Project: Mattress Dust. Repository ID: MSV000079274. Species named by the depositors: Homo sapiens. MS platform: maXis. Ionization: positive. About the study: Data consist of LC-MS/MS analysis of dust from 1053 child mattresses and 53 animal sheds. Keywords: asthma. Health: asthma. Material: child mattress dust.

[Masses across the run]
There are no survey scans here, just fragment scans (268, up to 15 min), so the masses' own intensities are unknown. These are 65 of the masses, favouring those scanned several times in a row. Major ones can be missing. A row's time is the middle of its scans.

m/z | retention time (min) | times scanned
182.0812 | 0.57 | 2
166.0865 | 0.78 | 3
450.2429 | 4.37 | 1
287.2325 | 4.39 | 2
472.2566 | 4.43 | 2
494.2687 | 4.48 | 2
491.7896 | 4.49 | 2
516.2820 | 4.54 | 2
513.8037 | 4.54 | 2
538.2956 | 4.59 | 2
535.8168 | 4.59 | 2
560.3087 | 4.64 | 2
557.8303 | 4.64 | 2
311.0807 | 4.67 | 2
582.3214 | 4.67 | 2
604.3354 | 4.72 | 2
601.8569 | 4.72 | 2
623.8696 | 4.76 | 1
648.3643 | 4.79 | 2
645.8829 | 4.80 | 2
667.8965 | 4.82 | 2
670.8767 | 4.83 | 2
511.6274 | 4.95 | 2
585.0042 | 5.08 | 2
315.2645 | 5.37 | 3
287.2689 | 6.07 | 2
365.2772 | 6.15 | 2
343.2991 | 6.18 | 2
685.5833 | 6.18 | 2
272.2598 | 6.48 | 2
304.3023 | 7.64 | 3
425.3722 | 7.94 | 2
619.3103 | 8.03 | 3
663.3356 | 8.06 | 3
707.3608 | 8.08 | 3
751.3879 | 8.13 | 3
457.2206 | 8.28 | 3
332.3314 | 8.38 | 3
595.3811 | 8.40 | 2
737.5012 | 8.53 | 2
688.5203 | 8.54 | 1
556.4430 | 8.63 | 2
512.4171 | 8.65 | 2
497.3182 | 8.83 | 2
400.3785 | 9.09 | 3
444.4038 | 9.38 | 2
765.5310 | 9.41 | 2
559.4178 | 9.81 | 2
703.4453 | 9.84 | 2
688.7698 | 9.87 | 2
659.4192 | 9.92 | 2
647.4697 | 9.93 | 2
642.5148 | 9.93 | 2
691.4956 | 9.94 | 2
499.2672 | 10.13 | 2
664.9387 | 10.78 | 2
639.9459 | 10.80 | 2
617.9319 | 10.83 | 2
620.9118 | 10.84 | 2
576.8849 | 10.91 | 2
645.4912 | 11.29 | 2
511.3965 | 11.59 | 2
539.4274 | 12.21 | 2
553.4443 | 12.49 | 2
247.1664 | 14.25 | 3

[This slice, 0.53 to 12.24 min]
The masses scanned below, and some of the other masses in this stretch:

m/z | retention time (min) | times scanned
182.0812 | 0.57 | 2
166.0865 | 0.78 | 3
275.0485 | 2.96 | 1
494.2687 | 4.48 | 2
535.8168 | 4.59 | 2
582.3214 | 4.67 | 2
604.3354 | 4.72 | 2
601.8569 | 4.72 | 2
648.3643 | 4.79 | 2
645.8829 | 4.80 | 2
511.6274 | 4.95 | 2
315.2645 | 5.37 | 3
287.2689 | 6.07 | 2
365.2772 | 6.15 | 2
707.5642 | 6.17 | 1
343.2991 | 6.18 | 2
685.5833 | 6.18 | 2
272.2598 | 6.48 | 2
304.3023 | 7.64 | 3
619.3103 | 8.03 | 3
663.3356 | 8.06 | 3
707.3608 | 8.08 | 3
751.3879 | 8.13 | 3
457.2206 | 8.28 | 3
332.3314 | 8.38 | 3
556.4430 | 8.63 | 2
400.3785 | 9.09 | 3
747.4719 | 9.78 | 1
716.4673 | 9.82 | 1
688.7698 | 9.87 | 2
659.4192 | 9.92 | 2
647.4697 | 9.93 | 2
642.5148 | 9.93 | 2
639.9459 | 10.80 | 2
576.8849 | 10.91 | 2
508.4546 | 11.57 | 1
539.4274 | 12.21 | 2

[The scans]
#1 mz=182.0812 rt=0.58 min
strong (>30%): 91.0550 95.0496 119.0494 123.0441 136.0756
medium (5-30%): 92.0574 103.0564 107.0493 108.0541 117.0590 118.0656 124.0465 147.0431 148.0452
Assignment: Level 2: Tyrosine | C9H11NO3 | [M+H]+ | NC(Cc1ccc(O)cc1)C(=O)O.
Peaks: 147.0431 = C9H7O2+ (loss of H2O + NH3); 136.0756 = C8H10NO+ tyrosine immonium; 123.0441 = C7H7O2+ (loss of C2H5NO); 119.0494 = C8H7O+ (loss of CH5NO2); 118.0656 = C8H8N+ (loss of CH2O2 + H2O); 107.0493 = C7H7O+ hydroxybenzyl; 95.0496 = C6H7O+ (*c1ccc(O)cc1); 91.0550 = C7H7+ benzyl/tropylium

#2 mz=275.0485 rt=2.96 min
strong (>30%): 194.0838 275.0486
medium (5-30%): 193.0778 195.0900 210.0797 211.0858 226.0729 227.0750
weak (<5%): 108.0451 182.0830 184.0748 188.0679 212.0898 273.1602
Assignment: Neutral formula C13H10N2O3S ([M+H]+); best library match Ensulizole, SMILES O=S(=O)(O)c1ccc2[nH]c(-c3ccccc3)nc2c1.
Peaks: 275.0486 = C13H11N2O3S+ (precursor); 211.0858 = C13H11N2O+ (loss of O2S); 193.0778 = C13H9N2+ (*c1ccc2[nH]c(-c3ccccc3)nc2c1); 108.0451 = C6H6NO+ (loss of C7H5NO2S)

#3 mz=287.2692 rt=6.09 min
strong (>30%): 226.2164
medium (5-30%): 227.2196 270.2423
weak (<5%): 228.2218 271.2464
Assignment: Likely formula C16H34N2O2 ([M+H]+, ion C16H35N2O2+).
Peaks: 270.2423 = C16H32NO2+ (loss of NH3); 226.2164 = C14H28NO+ (loss of C2H7NO)
Structure candidates for C16H34N2O2 [M+H]+, most likely first: N-[2-(2-hydroxyethylamino)ethyl]dodecanamide, CCCCCCCCCCCC(=O)NCCNCCO: 0.47; N-(2-aminoethyl)-N-(2-hydroxyethyl)dodecanamide, CCCCCCCCCCCC(=O)N(CCN)CCO: 0.05; not listed: 0.48

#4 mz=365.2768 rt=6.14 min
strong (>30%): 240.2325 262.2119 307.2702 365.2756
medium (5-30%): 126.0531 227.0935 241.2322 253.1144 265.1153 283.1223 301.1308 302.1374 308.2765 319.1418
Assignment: [M+Na]+ of C19H38N2O3: Lauramidopropyl betaine, CCCCCCCCCCCC(=O)NCCC[N+](C)(C)CC(=O)[O-], or an isomer much like it. Class: Carboxylic acids and derivatives.
Peaks: 365.2756 = C19H38N2NaO3+ (precursor); 307.2702 = C17H36N2NaO+ (loss of C2H2O2); 262.2119 = C15H29NNaO+ (loss of C4H9NO2); 240.2325 = C15H30NO+ (loss of C4H8NNaO2)

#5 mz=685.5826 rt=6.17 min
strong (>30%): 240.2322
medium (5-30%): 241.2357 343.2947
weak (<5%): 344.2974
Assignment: Appears at about the same time as scan 4, and the two masses fit one molecule, C19H38N2O3, as [M+Na]+ there and [2M+H]+ here. So this ion is probably C38H77N4O6+.
Peaks: 343.2947 = C19H39N2O3+; 240.2322 = C15H30NO+

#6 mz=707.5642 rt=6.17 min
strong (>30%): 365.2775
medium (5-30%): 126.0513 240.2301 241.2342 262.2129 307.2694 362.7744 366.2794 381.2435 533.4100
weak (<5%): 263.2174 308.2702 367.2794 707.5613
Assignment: Appears at about the same time as scan 4, and together they fit one molecule, C19H38N2O3, as [M+Na]+ there and [2M+Na]+ here. That would make the ion C38H76N4NaO6+.
Peaks: 707.5613 = C38H76N4NaO6+ (precursor); 240.2301 = C15H30NO+

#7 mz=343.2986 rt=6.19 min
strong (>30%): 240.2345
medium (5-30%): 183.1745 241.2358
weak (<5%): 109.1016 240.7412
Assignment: The ion is C19H39N2O3+.
Peaks: 240.2345 = C15H30NO+ (loss of C4H9NO2); 183.1745 = C12H23O+ (loss of C7H16N2O2)

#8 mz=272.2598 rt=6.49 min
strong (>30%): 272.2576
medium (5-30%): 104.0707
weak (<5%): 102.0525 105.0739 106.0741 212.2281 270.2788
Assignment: The ion is C16H34NO2+.
Peaks: 272.2576 = C16H34NO2+ (precursor); 104.0707 = C4H10NO2+ (loss of C12H24)

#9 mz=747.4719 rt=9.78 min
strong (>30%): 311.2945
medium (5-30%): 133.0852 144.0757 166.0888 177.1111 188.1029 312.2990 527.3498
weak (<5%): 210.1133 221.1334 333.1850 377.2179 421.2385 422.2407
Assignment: Best ion formula, uncertain: C39H71O11S+.
Peaks: 421.2385 = C20H37O9+; 311.2945 = C20H39O2+
Structure candidates for C39H70O11S [M+H]+, most likely first: CCCCCCCCCCCCCCCCCC(=O)OCCOCCOCCOCCOCCOCCOCCOS(=O)(=O)c1ccc(C)cc1: 0.11; not listed: 0.89

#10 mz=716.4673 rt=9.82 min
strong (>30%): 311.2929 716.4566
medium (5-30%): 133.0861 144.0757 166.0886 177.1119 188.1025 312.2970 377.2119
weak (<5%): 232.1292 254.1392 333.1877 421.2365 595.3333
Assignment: Tentatively CCCCCCCCC=CCCCCCCCCOCCOCCOCCOCCOCCOCCOCCOC(=O)CS(=O)(=O)O or a related isomer (C34H66O12S, [M+NH4]+). This scan alone may not settle the call.
Peaks: 716.4566 = C34H70NO12S+ (precursor); 311.2929 = C20H39O2+

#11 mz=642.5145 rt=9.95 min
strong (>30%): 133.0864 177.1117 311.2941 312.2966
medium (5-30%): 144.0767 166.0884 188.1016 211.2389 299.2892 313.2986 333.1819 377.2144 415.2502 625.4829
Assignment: Likely formula C33H68O10 ([M+NH4]+, ion C33H72NO10+). Class: Organooxygen compounds.
Peaks: 625.4829 = C33H69O10+ (loss of NH3); 415.2502 = C18H39O10+; 311.2941 = C20H39O2+
Structure candidates for C33H68O10 [M+NH4]+, most likely first: CCCCCCCCCCCCCCCOCCOCCOCCOCCOCCOCCOCCOCCOCCO: 0.28; not listed: 0.72

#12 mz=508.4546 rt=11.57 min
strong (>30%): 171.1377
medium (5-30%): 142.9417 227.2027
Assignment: Likely formula C28H58O6 ([M+NH4]+, ion C28H62NO6+). This scan alone may not settle the call.
Peaks: 227.2027 = C14H27O2+; 171.1377 = C10H19O2+
Structure candidates for C28H58O6 [M+NH4]+, most likely first: 2-[2-[2-[2-(2-octadecoxyethoxy)ethoxy]ethoxy]ethoxy]ethanol, CCCCCCCCCCCCCCCCCCOCCOCCOCCOCCOCCO: 0.36; not listed: 0.64

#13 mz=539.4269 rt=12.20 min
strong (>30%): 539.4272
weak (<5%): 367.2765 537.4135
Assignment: Best ion formula, uncertain: C30H60NaO6+. Another ion of the same compound would help confirm this.

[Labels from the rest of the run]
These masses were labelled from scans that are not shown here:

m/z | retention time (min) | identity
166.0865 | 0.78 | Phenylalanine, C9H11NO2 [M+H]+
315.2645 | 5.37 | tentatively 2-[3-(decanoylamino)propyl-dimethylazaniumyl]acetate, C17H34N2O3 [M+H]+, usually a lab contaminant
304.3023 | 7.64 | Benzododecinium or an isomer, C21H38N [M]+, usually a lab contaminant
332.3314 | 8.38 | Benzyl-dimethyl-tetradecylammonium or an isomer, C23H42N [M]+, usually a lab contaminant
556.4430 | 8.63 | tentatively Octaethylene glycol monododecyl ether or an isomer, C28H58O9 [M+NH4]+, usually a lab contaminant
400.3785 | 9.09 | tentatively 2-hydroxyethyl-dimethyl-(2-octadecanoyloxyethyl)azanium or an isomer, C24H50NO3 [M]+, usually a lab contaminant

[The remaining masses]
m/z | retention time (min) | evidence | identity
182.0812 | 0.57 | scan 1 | putatively Tyrosine, C9H11NO3 [M+H]+
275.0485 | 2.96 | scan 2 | putatively Ensulizole, C13H10N2O3S [M+H]+, usually a lab contaminant
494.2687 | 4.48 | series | likely an ethoxylated polymer, in a series with steps of C2H4O
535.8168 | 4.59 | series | likely an ethoxylated polymer, in a series with steps of C2H4O
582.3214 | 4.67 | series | likely an ethoxylated polymer, in a series with steps of C2H4O
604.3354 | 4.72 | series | likely an ethoxylated polymer, in a series with steps of C2H4O
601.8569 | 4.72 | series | likely an ethoxylated polymer, in a series with steps of C2H4O
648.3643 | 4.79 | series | likely an ethoxylated polymer, in a series with steps of C2H4O
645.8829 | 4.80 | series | likely an ethoxylated polymer, in a series with steps of C2H4O
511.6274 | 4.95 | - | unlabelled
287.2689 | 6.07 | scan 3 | probably C16H34N2O2 [M+H]+
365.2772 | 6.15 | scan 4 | Lauramidopropyl betaine or an isomer, C19H38N2O3 [M+Na]+, usually a lab contaminant
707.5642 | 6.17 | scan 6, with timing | probably [2M+Na]+ of the molecule that gives 365.2772 (Lauramidopropyl betaine or an isomer), usually a lab contaminant
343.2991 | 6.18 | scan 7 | C19H39N2O3+
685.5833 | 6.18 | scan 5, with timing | probably [2M+H]+ of the molecule that gives 365.2772 (Lauramidopropyl betaine or an isomer), usually a lab contaminant
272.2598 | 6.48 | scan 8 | C16H34NO2+
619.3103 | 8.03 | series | likely an ethoxylated polymer, in a series with steps of C2H4O
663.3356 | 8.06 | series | likely an ethoxylated polymer, in a series with steps of C2H4O
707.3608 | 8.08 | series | likely an ethoxylated polymer, in a series with steps of C2H4O
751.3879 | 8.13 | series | likely an ethoxylated polymer, in a series with steps of C2H4O
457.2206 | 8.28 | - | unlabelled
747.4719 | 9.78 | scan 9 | tentatively C39H71O11S+, in a PEG-type series, so probably a contaminant
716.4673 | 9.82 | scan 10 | tentatively CCCCCCCCC=CCCCCCCCCOCCOCCOCCOCCOCCOCCOCCOC(=O)CS(=O)(=O)O or an isomer, C34H66O12S [M+NH4]+, usually a lab contaminant
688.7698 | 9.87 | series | likely an ethoxylated polymer, in a series with steps of C2H4O
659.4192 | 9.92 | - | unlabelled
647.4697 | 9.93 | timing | probably [M+Na]+ of the molecule that gives 642.5148 (C33H68O10)
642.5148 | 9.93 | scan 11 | probably C33H68O10 [M+NH4]+
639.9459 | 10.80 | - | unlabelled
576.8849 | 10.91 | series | likely an ethoxylated polymer, in a series with steps of C2H4O
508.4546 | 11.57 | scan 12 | probably C28H58O6 [M+NH4]+
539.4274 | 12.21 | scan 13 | tentatively C30H60NaO6+

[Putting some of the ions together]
- At 6.15 min, 3 masses probably come from one molecule, Lauramidopropyl betaine or an isomer (C19H38N2O3), usually a lab contaminant: 365.2772 [M+Na]+, 685.5833 [2M+H]+ and 707.5642 [2M+Na]+.
- At 9.93 min, 2 masses probably come from one molecule, C33H68O10: 642.5148 [M+NH4]+ and 647.4697 [M+Na]+.